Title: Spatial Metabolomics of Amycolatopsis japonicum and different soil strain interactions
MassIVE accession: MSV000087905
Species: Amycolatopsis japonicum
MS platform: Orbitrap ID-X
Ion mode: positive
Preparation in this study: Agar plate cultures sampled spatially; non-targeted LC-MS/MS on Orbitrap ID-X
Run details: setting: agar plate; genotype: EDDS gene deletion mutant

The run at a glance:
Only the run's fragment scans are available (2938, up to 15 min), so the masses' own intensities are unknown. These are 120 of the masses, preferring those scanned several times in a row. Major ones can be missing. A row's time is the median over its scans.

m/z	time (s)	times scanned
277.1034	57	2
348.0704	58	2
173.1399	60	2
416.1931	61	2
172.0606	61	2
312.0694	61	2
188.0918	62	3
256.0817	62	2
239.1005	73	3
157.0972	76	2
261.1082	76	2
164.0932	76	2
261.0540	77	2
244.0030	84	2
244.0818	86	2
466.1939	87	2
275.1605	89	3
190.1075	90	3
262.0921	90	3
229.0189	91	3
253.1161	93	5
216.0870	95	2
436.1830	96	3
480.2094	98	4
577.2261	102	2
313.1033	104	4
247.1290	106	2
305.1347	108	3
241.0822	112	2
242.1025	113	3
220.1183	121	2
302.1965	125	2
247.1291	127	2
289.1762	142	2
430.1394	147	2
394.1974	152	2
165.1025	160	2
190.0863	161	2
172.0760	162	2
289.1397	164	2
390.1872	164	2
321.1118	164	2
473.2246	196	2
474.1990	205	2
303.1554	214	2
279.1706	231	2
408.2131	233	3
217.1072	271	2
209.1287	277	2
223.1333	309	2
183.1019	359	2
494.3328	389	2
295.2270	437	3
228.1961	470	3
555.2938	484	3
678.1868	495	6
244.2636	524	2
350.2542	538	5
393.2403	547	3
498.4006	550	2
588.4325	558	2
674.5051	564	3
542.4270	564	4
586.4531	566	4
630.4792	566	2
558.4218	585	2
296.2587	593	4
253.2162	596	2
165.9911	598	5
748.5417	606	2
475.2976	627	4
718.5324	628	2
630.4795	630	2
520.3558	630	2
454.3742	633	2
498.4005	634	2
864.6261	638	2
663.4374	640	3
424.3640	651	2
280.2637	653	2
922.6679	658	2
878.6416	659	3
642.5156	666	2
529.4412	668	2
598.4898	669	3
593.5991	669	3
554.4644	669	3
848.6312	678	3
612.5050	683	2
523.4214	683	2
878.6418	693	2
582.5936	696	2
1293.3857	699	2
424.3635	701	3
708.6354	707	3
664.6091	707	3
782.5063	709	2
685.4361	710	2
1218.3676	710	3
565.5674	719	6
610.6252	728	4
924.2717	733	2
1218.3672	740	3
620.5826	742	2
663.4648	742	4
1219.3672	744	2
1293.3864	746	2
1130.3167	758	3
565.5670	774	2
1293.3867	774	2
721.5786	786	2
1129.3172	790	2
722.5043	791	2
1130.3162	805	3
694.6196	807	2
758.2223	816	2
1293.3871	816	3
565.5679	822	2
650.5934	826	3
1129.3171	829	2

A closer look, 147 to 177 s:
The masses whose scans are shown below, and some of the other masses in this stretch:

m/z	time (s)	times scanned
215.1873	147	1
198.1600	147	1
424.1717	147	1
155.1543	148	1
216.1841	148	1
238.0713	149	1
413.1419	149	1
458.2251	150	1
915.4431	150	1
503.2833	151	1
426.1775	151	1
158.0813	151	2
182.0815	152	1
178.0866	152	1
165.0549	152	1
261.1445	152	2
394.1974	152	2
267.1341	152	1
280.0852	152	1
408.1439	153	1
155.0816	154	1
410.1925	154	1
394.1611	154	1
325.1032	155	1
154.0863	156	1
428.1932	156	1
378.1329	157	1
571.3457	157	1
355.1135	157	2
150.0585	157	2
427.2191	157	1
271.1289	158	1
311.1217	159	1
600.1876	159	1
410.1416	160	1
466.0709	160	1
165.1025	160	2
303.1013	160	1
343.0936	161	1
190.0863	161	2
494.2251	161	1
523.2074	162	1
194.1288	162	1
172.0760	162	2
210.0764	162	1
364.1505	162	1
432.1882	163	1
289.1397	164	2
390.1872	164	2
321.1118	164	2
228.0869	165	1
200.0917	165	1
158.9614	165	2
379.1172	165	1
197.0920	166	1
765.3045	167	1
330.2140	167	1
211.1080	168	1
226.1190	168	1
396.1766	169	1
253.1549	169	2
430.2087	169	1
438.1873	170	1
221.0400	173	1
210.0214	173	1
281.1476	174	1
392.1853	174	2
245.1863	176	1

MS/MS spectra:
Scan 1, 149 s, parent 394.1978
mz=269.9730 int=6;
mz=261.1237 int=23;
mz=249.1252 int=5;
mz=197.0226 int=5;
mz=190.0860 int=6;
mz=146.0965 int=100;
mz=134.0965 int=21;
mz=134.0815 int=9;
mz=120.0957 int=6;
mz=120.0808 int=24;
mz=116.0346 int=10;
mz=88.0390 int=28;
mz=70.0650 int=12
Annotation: Ion formula probably C19H28N3O6+. Estimated probability 0.51.
Peak assignments:
- 261.1237: C14H17N2O3+
- 190.0860: C11H12NO2+
- 146.0965: C10H12N+
- 134.0965: C9H12N+
- 134.0815: C5H12NO3+
- 120.0808: C8H10N+
- 116.0346: C4H6NO3+
- 88.0390: C3H6NO2+
- 70.0650: C4H8N+

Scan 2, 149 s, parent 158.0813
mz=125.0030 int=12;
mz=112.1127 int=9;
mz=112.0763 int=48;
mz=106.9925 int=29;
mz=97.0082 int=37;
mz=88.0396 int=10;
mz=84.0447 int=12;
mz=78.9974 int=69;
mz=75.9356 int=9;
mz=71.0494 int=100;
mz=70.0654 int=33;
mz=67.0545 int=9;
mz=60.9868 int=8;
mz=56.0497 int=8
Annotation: Ion formula C7H12NO3+; adduct and structure open. A better scan would help confirm this. Estimated probability 0.98.
Peak assignments:
- 112.0763: C6H10NO+ loss of CH2O2
- 88.0396: C3H6NO2+ loss of C4H6O
- 84.0447: C4H6NO+ loss of C3H6O2
- 71.0494: C4H7O+ loss of C3H5NO2
- 70.0654: C4H8N+ loss of C3H4O3
- 67.0545: C5H7+ loss of C2H5NO3
- 56.0497: C3H6N+

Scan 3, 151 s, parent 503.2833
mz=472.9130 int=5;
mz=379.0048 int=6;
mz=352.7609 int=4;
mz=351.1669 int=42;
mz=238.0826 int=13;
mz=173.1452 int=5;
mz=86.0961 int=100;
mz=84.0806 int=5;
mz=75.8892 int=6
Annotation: By mass alone: 86.0961 C5H12N+, 84.0806 C5H10N+. Often a marker: 86.0961 (leucine or isoleucine immonium); isomers are possible. No confident formula. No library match.

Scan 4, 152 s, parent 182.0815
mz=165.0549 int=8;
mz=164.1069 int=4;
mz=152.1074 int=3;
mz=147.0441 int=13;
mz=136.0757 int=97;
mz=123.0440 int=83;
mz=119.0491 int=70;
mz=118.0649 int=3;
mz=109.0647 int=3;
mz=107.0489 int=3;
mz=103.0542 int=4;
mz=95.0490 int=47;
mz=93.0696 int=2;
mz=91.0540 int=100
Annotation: [M+H]+ of Tyrosine (C9H11NO3); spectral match. NC(Cc1ccc(O)cc1)C(=O)O. (Carboxylic acids and derivatives).
Peak assignments:
- 165.0549: C9H9O3+ loss of NH3
- 147.0441: C9H7O2+ loss of H2O + NH3
- 136.0757: C8H10NO+ tyrosine immonium
- 123.0440: C7H7O2+ loss of C2H5NO
- 119.0491: C8H7O+ loss of CH5NO2
- 118.0649: C8H8N+ loss of CH2O2 + H2O
- 109.0647: C7H9O+ loss of C2H3NO2
- 107.0489: C7H7O+ hydroxybenzyl
- 103.0542: C8H7+ loss of CH5NO3
- 95.0490: C6H7O+ loss of C3H5NO2
- 93.0696: C7H9+ loss of C2H3NO3
- 91.0540: C7H7+ benzyl/tropylium

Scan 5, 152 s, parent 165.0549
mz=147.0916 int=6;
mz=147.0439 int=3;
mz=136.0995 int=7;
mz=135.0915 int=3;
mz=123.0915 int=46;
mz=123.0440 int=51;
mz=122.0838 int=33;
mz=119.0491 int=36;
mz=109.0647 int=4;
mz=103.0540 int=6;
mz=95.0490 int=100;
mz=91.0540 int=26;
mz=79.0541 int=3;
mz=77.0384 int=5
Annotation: Comes out with scan 4, and the two masses fit one molecule, C9H11NO3, as [M+H]+ there and [M+H-NH3]+ here. That would make the ion C9H9O3+.
Peak assignments:
- 123.0440: C7H7O2+ loss of C2H2O
- 119.0491: C8H7O+ loss of CH2O2
- 109.0647: C7H9O+ loss of C2O2
- 103.0540: C8H7+ loss of CH2O3
- 95.0490: C6H7O+ loss of C3H2O2
- 91.0540: C7H7+ loss of C2H2O3
- 77.0384: C6H5+ loss of C3H4O3

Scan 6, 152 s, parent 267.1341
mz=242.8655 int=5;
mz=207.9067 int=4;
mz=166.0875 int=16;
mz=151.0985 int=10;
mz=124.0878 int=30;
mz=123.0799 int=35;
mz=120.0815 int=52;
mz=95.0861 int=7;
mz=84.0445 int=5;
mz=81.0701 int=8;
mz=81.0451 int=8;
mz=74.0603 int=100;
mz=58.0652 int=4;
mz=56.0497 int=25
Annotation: [M+H]+ of C13H18N2O4; probably H-Thr-Phe-OH, CC(O)C(N)C(=O)NC(Cc1ccccc1)C(=O)O or a near isomer. Estimated probability 0.75. Class: Carboxylic acids and derivatives.
Peak assignments:
- 123.0799: C8H11O+
- 120.0815: C8H10N+
- 95.0861: C7H11+
- 84.0445: C4H6NO+
- 81.0701: C6H9+
- 81.0451: C4H5N2+
- 74.0603: C3H8NO+
- 58.0652: C3H8N+
- 56.0497: C3H6N+

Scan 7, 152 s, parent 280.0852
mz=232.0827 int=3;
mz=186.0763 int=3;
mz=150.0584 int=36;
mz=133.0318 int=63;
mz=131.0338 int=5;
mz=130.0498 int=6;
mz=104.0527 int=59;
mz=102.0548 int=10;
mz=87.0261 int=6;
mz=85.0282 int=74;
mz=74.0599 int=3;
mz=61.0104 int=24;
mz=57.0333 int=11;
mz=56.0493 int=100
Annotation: Ion C10H18NO6S+, likely [M+H]+ of C10H17NO6S; structure open. Estimated probability 1.00. Class: Carboxylic acids and derivatives.
Peak assignments:
- 150.0584: C5H12NO2S+
- 133.0318: C5H9O2S+
- 131.0338: C5H7O4+
- 130.0498: C5H8NO3+
- 104.0527: C4H10NS+
- 102.0548: C4H8NO2+
- 87.0261: C4H7S+
- 85.0282: C4H5O2+
- 61.0104: C2H5S+
- 57.0333: C3H5O+
- 56.0493: C3H6N+
Chance of each structure for C10H17NO6S [M+H]+:
- CSCCC(NC(=O)CCC(O)C(=O)O)C(=O)O (in silico), p=20%
- something else, p=80%

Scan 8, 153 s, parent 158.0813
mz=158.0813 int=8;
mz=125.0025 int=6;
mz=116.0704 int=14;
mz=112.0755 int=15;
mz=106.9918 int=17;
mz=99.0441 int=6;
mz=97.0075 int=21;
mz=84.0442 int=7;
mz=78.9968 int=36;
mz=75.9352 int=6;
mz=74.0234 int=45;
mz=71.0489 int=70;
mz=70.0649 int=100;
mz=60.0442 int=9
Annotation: Ion formula C7H12NO3+; adduct and structure open. Estimated probability 1.00.
Peak assignments:
- 158.0813: C7H12NO3+ precursor
- 116.0704: C5H10NO2+ loss of C2H2O
- 112.0755: C6H10NO+ loss of CH2O2
- 99.0441: C5H7O2+ loss of C2H5NO
- 84.0442: C4H6NO+ loss of C3H6O2
- 74.0234: C2H4NO2+ loss of C5H8O
- 71.0489: C4H7O+ loss of C3H5NO2
- 70.0649: C4H8N+ loss of C3H4O3
- 60.0442: C2H6NO+ loss of C5H6O2

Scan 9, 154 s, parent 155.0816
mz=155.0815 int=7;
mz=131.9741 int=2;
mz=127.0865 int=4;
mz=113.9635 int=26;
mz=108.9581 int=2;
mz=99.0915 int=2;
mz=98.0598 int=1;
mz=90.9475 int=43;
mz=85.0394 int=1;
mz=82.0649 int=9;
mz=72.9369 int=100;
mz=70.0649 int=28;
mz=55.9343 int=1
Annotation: Ion formula probably C7H11N2O2+. Some main peaks are unassigned, so the spectrum may be mixed.

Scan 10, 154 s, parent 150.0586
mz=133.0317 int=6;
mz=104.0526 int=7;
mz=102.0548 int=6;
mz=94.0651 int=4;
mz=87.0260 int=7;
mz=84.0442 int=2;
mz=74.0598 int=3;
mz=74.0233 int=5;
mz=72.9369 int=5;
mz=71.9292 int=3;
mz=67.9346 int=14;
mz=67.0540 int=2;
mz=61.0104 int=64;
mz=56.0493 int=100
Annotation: Putatively Methionine (C5H11NO2S, [M+H]+): CSCCC(N)C(=O)O. Class: Carboxylic acids and derivatives.
Peak assignments:
- 133.0317: C5H9O2S+ loss of NH3
- 104.0526: C4H10NS+ loss of CH2O2
- 102.0548: C4H8NO2+ loss of CH4S
- 87.0260: C4H7S+ loss of CH5NO2
- 84.0442: C4H6NO+
- 74.0598: C3H8NO+ loss of C2H4OS
- 74.0233: C2H4NO2+ loss of C3H8S
- 61.0104: C2H5S+ loss of C3H7NO2
- 56.0493: C3H6N+ loss of C2H6O2S

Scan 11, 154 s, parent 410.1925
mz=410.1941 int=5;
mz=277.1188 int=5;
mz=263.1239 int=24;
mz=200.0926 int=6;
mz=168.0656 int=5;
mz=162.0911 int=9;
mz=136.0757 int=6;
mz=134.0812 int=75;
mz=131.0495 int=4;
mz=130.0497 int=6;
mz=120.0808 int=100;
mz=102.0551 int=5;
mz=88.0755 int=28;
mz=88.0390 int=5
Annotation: Ion C19H28N3O7+, likely [M+H]+ of C19H27N3O7; structure open. Estimated probability 0.99.
Peak assignments:
- 410.1941: C19H28N3O7+ precursor
- 277.1188: C14H17N2O4+
- 263.1239: C10H19N2O6+
- 168.0656: C8H10NO3+
- 162.0911: C10H12NO+
- 136.0757: C8H10NO+
- 134.0812: C5H12NO3+
- 131.0495: C9H7O+
- 130.0497: C5H8NO3+
- 120.0808: C8H10N+
- 102.0551: C4H8NO2+
- 88.0755: C4H10NO+
- 88.0390: C3H6NO2+

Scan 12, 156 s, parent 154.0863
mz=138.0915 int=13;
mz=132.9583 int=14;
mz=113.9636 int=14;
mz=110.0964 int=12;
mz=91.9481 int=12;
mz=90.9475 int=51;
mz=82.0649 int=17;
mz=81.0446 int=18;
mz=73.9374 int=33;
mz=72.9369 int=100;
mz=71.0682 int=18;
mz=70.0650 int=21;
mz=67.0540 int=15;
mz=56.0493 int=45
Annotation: Ion formula probably C8H12NO2+. Some main peaks are unassigned, so the spectrum may be mixed.

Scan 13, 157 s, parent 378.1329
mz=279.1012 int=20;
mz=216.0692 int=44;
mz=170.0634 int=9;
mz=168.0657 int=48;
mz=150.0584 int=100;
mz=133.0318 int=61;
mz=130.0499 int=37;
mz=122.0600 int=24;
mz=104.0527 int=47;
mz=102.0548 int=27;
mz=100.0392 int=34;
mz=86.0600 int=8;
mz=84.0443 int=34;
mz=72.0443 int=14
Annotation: Ion C14H24N3O7S+, likely [M+H]+ of C14H23N3O7S; structure open. Estimated probability 0.98. Class: Carboxylic acids and derivatives.
Peak assignments:
- 279.1012: C10H19N2O5S+ loss of C4H5NO2
- 216.0692: C9H14NO3S+
- 170.0634: C8H12NOS+
- 168.0657: C8H10NO3+
- 150.0584: C5H12NO2S+
- 133.0318: C5H9O2S+
- 130.0499: C5H8NO3+
- 122.0600: C7H8NO+
- 104.0527: C4H10NS+
- 102.0548: C4H8NO2+
- 100.0392: C4H6NO2+
- 86.0600: C4H8NO+
- 84.0443: C4H6NO+
- 72.0443: C3H6NO+
Chance of each structure for C14H23N3O7S [M+H]+:
- CSCCC(NC(=O)CCC(NC(=O)CNC(C)=O)C(=O)O)C(=O)O (in silico), p=19%
- something else, p=81%

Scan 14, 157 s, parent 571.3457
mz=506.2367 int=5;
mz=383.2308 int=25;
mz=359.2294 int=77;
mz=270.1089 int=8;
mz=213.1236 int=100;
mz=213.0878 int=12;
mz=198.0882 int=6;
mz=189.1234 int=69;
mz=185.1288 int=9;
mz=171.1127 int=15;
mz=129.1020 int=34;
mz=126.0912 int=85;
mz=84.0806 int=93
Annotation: Ion C26H47N6O8+, likely [M+H]+ of C26H46N6O8; structure open. Estimated probability 1.00.
Peak assignments:
- 383.2308: C20H33NO6+•
- 359.2294: C16H31N4O5+
- 270.1089: C11H16N3O5+
- 213.1236: C10H17N2O3+
- 189.1234: C8H17N2O3+
- 185.1288: C9H17N2O2+
- 171.1127: C8H15N2O2+
- 129.1020: C6H13N2O+
- 126.0912: C7H12NO+
- 84.0806: C5H10N+
Chance of each structure for C26H46N6O8 [M+H]+:
- CC(=O)NCCCCC(NC(=O)C(CCCCNC(C)=O)NC(=O)C(CCCCNC(C)=O)NC(C)=O)C(=O)O, p=49%
- 2,6-bis(2,6-diacetamidohexanoylamino)hexanoic acid, CC(=O)NCCCCC(NC(C)=O)C(=O)NCCCCC(NC(=O)C(CCCCNC(C)=O)NC(C)=O)C(=O)O, p=6%
- something else, p=45%

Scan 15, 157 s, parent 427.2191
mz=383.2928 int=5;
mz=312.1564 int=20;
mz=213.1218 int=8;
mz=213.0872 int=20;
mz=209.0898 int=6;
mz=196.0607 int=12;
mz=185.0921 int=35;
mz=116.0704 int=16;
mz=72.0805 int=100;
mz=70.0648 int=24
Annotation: Tentatively Asp-Val-Pro-Pro, CC(C)C(NC(=O)C(N)CC(=O)O)C(=O)N1CCCC1C(=O)N1CCCC1C(=O)O or a related isomer (C19H30N4O7, [M+H]+). Estimated probability 0.51.
Peak assignments:
- 312.1564: C16H24O6+•
- 213.0872: C9H13N2O4+
- 196.0607: C9H10NO4+
- 185.0921: C8H13N2O3+
- 116.0704: C5H10NO2+
- 72.0805: C4H10N+
- 70.0648: C4H8N+

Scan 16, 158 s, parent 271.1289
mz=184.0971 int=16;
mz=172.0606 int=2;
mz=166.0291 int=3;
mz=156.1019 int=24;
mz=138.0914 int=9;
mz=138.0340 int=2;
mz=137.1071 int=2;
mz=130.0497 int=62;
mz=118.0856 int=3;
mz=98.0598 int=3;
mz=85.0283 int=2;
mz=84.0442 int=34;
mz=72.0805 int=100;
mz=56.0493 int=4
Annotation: Ion formula C12H19N2O5+; adduct and structure open. Estimated probability 1.00. Class: Carboxylic acids and derivatives.
Peak assignments:
- 184.0971: C9H14NO3+ loss of C3H5NO2
- 156.1019: C8H14NO2+
- 138.0914: C8H12NO+
- 130.0497: C5H8NO3+
- 84.0442: C4H6NO+
- 72.0805: C4H10N+
- 56.0493: C3H6N+

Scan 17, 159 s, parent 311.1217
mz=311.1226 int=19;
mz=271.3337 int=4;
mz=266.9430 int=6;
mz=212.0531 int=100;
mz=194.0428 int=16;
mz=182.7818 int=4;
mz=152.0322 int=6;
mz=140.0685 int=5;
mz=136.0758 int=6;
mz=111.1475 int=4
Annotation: Ion C12H20N2NaO6+, likely [M+Na]+ of C12H20N2O6; structure open. Estimated probability 0.98. Class: Carboxylic acids and derivatives.
Peak assignments:
- 311.1226: C12H20N2NaO6+ precursor
- 212.0531: C7H11NNaO5+ loss of C5H9NO
- 194.0428: C7H9NNaO4+
- 152.0322: C5H7NNaO3+
- 140.0685: C5H11NNaO2+
- 136.0758: C8H10NO+
Chance of each structure for C12H20N2O6 [M+Na]+:
- CC(=O)NC(CCC(=O)NC(C(=O)O)C(C)C)C(=O)O (in silico), p=19%
- CCCC(NC(=O)CCC(NC(C)=O)C(=O)O)C(=O)O, p=8%
- something else, p=73%

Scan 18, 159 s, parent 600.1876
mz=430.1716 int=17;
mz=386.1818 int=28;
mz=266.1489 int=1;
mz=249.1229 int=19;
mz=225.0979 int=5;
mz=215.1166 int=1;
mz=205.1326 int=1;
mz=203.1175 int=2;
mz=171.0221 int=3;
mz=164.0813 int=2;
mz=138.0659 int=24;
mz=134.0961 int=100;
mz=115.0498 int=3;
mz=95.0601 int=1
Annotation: By mass alone: 138.0659 C6H8N3O+, 134.0961 C9H12N+. No confident formula. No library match.

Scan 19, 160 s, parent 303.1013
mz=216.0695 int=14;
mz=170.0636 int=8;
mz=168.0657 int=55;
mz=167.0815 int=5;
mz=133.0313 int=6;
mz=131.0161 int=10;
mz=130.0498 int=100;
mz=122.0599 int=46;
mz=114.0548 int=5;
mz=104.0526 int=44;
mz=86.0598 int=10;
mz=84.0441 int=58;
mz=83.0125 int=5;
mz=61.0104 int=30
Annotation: Ion formula C12H19N2O5S+; adduct and structure open. Estimated probability 0.96. Class: Carboxylic acids and derivatives.
Peak assignments:
- 216.0695: C9H14NO3S+ loss of C3H5NO2
- 170.0636: C8H12NOS+
- 168.0657: C8H10NO3+
- 167.0815: C8H11N2O2+
- 133.0313: C5H9O2S+
- 131.0161: C5H7O2S+
- 130.0498: C5H8NO3+
- 122.0599: C7H8NO+
- 114.0548: C5H8NO2+
- 104.0526: C4H10NS+
- 86.0598: C4H8NO+
- 84.0441: C4H6NO+
- 83.0125: C4H3O2+
- 61.0104: C2H5S+

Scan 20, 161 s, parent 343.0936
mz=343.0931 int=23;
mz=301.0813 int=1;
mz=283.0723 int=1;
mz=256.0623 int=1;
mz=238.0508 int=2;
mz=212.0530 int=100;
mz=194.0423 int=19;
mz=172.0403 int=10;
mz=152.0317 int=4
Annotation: Ion C12H20N2NaO6S+, likely [M+Na]+ of C12H20N2O6S; structure open. Estimated probability 0.99. Class: Carboxylic acids and derivatives.
Peak assignments:
- 343.0931: C12H20N2NaO6S+ precursor
- 212.0530: C7H11NNaO5+
- 194.0423: C7H9NNaO4+
- 172.0403: C5H11NNaO2S+
- 152.0317: C5H7NNaO3+
Chance of each structure for C12H20N2O6S [M+Na]+:
- CSCCC(NC(=O)CCC(NC(C)=O)C(=O)O)C(=O)O (in silico), p=20%
- CSCCC(NC(=O)C(CCC(=O)O)NC(C)=O)C(=O)O (in silico), p=3%
- something else, p=77%

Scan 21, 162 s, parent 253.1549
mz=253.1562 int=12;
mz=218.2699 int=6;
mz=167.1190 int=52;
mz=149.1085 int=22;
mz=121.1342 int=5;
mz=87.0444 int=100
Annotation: Ion formula probably C13H21N2O3+. Estimated probability 0.89.
Peak assignments:
- 253.1562: C13H21N2O3+ precursor
- 87.0444: C4H7O2+
Chance of each structure for C13H20N2O3 [M+H]+:
- NC1=CC(=NCCCC(=O)O)C2(CCCCC2)O1, p=14%
- something else, p=86%

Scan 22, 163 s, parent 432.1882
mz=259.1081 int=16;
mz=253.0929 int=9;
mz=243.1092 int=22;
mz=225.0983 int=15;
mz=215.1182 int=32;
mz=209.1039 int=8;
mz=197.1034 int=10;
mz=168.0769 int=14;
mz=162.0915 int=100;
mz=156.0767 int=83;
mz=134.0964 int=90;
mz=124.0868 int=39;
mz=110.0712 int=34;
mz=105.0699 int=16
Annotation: Ion C20H26N5O6+, likely [M+H]+ of C20H25N5O6; structure open. Estimated probability 0.92. Class: Carboxylic acids and derivatives.
Peak assignments:
- 259.1081: C14H15N2O3+
- 253.0929: C10H13N4O4+
- 243.1092: C9H15N4O4+
- 225.0983: C9H13N4O3+
- 215.1182: C13H15N2O+
- 209.1039: C9H13N4O2+
- 197.1034: C8H13N4O2+
- 168.0769: C7H10N3O2+
- 162.0915: C10H12NO+
- 156.0767: C6H10N3O2+
- 134.0964: C9H12N+
- 124.0868: C6H10N3+
- 110.0712: C5H8N3+
- 105.0699: C8H9+

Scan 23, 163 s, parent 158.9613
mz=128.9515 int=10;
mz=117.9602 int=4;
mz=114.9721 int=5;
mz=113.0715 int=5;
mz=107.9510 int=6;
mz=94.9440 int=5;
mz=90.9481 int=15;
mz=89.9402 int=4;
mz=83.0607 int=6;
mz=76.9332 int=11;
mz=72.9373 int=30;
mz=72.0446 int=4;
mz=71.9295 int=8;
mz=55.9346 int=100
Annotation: Reads as salt cluster ion. Estimated probability 0.80.

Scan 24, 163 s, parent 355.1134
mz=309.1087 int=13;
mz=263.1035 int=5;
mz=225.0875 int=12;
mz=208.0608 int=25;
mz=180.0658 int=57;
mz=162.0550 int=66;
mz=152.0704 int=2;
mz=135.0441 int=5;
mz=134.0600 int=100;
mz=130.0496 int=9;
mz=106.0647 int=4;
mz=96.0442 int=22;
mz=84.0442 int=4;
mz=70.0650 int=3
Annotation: Ion formula probably C15H19N2O8+. Estimated probability 0.63.
Peak assignments:
- 309.1087: C14H17N2O6+ loss of CH2O2
- 225.0875: C10H13N2O4+
- 208.0608: C10H10NO4+
- 180.0658: C9H10NO3+
- 162.0550: C9H8NO2+
- 135.0441: C8H7O2+
- 134.0600: C8H8NO+
- 130.0496: C5H8NO3+
- 96.0442: C5H6NO+

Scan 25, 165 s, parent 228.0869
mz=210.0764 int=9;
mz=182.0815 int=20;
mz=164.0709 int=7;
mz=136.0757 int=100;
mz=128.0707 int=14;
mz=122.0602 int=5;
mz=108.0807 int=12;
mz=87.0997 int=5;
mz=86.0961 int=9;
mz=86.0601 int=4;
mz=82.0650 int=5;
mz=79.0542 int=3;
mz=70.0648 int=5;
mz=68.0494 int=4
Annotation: Ion formula C10H14NO5+; adduct and structure open. Estimated probability 1.00. Class: Carboxylic acids and derivatives.
Peak assignments:
- 210.0764: C10H12NO4+ loss of H2O
- 182.0815: C9H12NO3+ loss of CH2O2
- 164.0709: C9H10NO2+ loss of CH2O2 + H2O
- 136.0757: C8H10NO+ loss of C2H4O4
- 128.0707: C6H10NO2+
- 122.0602: C7H8NO+
- 108.0807: C7H10N+
- 86.0601: C4H8NO+
- 82.0650: C5H8N+
- 70.0648: C4H8N+
- 68.0494: C4H6N+

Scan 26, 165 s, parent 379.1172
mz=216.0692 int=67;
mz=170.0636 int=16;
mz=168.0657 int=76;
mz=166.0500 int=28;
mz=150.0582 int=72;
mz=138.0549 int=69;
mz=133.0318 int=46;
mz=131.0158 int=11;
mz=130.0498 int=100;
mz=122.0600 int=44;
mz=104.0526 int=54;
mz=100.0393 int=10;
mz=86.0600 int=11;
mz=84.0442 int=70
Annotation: Ion C14H23N2O8S+, likely [M+H]+ of C14H22N2O8S; structure open. Estimated probability 0.99. Class: Carboxylic acids and derivatives.
Peak assignments:
- 216.0692: C9H14NO3S+
- 170.0636: C8H12NOS+
- 168.0657: C8H10NO3+
- 166.0500: C8H8NO3+
- 150.0582: C5H12NO2S+
- 138.0549: C7H8NO2+
- 133.0318: C5H9O2S+
- 131.0158: C5H7O2S+
- 130.0498: C5H8NO3+
- 122.0600: C7H8NO+
- 104.0526: C4H10NS+
- 100.0393: C4H6NO2+
- 86.0600: C4H8NO+
- 84.0442: C4H6NO+
Chance of each structure for C14H22N2O8S [M+H]+:
- CSCCC(NC(=O)CCC(NC(=O)CCC(=O)O)C(=O)O)C(=O)O (in silico), p=21%
- something else, p=79%

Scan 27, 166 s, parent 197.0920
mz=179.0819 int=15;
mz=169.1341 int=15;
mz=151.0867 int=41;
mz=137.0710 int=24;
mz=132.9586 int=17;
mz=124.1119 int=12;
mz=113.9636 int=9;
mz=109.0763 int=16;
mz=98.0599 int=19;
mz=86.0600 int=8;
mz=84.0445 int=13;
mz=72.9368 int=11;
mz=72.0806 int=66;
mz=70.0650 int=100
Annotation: Ion formula C9H13N2O3+; adduct and structure open. Estimated probability 0.99.
Peak assignments:
- 179.0819: C9H11N2O2+ loss of H2O
- 151.0867: C8H11N2O+ loss of CH2O2
- 137.0710: C7H9N2O+ loss of C2H4O2
- 109.0763: C6H9N2+ loss of C3H4O3
- 98.0599: C5H8NO+ loss of C4H5NO2
- 86.0600: C4H8NO+
- 84.0445: C4H6NO+
- 72.0806: C4H10N+
- 70.0650: C4H8N+

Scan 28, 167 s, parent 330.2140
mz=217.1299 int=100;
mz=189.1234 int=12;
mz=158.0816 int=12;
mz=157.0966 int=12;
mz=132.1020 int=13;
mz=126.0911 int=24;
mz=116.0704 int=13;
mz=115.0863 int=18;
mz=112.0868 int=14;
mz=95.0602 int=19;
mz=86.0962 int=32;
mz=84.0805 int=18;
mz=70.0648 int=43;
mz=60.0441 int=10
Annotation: Ion C14H28N5O4+, likely [M+H]+ of C14H27N5O4; structure open. Estimated probability 0.99. Class: Carboxylic acids and derivatives.
Peak assignments:
- 217.1299: C8H17N4O3+
- 189.1234: C8H17N2O3+
- 158.0816: C7H12NO3+
- 157.0966: C7H13N2O2+
- 132.1020: C6H14NO2+
- 126.0911: C7H12NO+
- 116.0704: C5H10NO2+
- 115.0863: C5H11N2O+
- 112.0868: C5H10N3+
- 95.0602: C5H7N2+
- 86.0962: C5H12N+
- 84.0805: C5H10N+
- 70.0648: C4H8N+
- 60.0441: C2H6NO+

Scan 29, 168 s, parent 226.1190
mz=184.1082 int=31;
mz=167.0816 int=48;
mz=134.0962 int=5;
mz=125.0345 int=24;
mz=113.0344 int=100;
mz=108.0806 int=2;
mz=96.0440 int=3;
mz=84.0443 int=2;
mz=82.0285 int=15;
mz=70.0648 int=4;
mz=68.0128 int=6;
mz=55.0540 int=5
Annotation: Ion C10H16N3O3+, likely [M+H]+ of C10H15N3O3; structure open. Estimated probability 0.78.
Peak assignments:
- 184.1082: C8H14N3O2+ loss of C2H2O
- 167.0816: C8H11N2O2+ loss of C2H5NO
- 134.0962: C9H12N+ loss of CH4N2O3
- 125.0345: C5H5N2O2+
- 113.0344: C4H5N2O2+
- 82.0285: C4H4NO+
- 68.0128: C3H2NO+
- 55.0540: C4H7+
Chance of each structure for C10H15N3O3 [M+H]+:
- 2-[(2,5-dioxopyrrol-1-yl)amino]-N,3-dimethylbutanamide, CNC(=O)C(NN1C(=O)C=CC1=O)C(C)C, p=11%
- something else, p=89%

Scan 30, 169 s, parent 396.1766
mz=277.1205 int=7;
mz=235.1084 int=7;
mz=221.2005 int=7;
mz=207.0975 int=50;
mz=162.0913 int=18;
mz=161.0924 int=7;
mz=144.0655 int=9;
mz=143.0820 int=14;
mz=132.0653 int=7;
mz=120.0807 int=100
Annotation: Ion C18H26N3O7+, likely [M+H]+ of C18H25N3O7; structure open. Estimated probability 0.97. Class: Carboxylic acids and derivatives.
Peak assignments:
- 235.1084: C12H15N2O3+
- 207.0975: C7H15N2O5+
- 162.0913: C10H12NO+
- 161.0924: C6H13N2O3+
- 144.0655: C6H10NO3+
- 143.0820: C6H11N2O2+
- 132.0653: C5H10NO3+
- 120.0807: C8H10N+

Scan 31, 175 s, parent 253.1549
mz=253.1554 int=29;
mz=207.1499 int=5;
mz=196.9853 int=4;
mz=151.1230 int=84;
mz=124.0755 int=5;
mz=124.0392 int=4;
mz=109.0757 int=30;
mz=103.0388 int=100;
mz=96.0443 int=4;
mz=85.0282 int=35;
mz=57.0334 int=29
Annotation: Ion C13H21N2O3+, likely [M+H]+ of C13H20N2O3; structure open. Estimated probability 0.86.
Peak assignments:
- 253.1554: C13H21N2O3+ precursor
- 207.1499: C12H19N2O+ loss of CH2O2
- 151.1230: C9H15N2+
- 124.0755: C7H10NO+
- 124.0392: C6H6NO2+
- 109.0757: C6H9N2+
- 103.0388: C4H7O3+
- 96.0443: C5H6NO+
- 85.0282: C4H5O2+
- 57.0334: C3H5O+

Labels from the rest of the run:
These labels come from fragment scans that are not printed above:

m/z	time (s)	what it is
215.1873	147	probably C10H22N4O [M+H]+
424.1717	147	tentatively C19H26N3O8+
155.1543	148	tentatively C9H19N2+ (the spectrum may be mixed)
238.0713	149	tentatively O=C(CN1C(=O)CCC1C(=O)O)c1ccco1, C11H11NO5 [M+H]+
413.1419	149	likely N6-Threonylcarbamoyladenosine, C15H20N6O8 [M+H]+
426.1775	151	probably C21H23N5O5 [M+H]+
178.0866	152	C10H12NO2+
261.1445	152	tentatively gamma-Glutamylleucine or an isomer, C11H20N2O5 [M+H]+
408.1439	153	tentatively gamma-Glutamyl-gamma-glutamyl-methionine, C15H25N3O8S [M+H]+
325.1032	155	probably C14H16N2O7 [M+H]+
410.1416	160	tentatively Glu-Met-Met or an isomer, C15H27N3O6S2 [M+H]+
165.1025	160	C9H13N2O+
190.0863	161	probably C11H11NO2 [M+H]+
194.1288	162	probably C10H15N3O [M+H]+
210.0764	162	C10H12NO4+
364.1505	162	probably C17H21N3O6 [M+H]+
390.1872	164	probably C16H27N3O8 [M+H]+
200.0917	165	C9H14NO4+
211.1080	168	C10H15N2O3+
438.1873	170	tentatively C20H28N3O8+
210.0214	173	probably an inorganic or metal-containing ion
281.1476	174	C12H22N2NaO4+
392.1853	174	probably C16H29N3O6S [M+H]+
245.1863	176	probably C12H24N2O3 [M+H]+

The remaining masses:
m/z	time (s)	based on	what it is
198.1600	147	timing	probably [M+H-NH3]+ of the molecule that gives 215.1873 (C10H22N4O)
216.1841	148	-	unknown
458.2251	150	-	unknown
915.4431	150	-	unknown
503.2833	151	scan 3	unknown
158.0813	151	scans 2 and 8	probably C7H12NO3+
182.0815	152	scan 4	putatively Tyrosine, C9H11NO3 [M+H]+
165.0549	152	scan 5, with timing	probably [M+H-NH3]+ of the molecule that gives 182.0815 (putatively Tyrosine)
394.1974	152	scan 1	tentatively C19H28N3O6+
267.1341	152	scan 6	likely H-Thr-Phe-OH or an isomer, C13H18N2O4 [M+H]+
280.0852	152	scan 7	probably C10H17NO6S [M+H]+
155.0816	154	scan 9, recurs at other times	tentatively C7H11N2O2+ (the spectrum may be mixed) (perhaps background, or a peak's tail)
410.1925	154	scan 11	probably C19H27N3O7 [M+H]+
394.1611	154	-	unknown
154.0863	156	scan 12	tentatively C8H12NO2+ (the spectrum may be mixed)
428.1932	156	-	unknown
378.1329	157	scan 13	probably C14H23N3O7S [M+H]+
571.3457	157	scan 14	probably C26H46N6O8 [M+H]+
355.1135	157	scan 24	tentatively C15H19N2O8+
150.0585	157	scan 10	putatively Methionine, C5H11NO2S [M+H]+
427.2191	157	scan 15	tentatively Asp-Val-Pro-Pro or an isomer, C19H30N4O7 [M+H]+
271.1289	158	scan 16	C12H19N2O5+
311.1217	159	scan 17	probably C12H20N2O6 [M+Na]+
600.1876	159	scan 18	unknown
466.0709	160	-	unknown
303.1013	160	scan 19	C12H19N2O5S+
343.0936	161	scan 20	probably C12H20N2O6S [M+Na]+
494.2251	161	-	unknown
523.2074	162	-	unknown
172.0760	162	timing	probably [M+H-H2O]+ of the molecule that gives 190.0863 (C11H11NO2)
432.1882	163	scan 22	probably C20H25N5O6 [M+H]+
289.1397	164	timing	probably [M+H]+ of the molecule that gives 311.1217 (C12H20N2O6)
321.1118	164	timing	probably [M+H]+ of the molecule that gives 343.0936 (C12H20N2O6S)
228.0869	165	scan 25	C10H14NO5+
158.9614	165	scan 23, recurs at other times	probably a salt cluster ion (perhaps background, or a peak's tail)
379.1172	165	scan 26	probably C14H22N2O8S [M+H]+
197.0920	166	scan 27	C9H13N2O3+
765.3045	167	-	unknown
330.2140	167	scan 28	probably C14H27N5O4 [M+H]+
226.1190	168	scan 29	probably C10H15N3O3 [M+H]+
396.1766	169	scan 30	probably C18H25N3O7 [M+H]+
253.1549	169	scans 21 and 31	probably C13H20N2O3 [M+H]+
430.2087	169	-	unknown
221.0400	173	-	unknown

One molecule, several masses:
- At 147 s, 2 masses probably come from one molecule, C10H22N4O: 215.1873 [M+H]+ and 198.1600 [M+H-NH3]+.
- At 152 s, 2 masses probably come from one molecule, putatively Tyrosine (C9H11NO3): 182.0815 [M+H]+ and 165.0549 [M+H-NH3]+.
- At 159 s, 2 masses probably come from one molecule, C12H20N2O6: 311.1217 [M+Na]+ and 289.1397 [M+H]+.
- At 161 s, 2 masses probably come from one molecule, C12H20N2O6S: 343.0936 [M+Na]+ and 321.1118 [M+H]+.
- At 161 s, 2 masses probably come from one molecule, C11H11NO2: 190.0863 [M+H]+ and 172.0760 [M+H-H2O]+.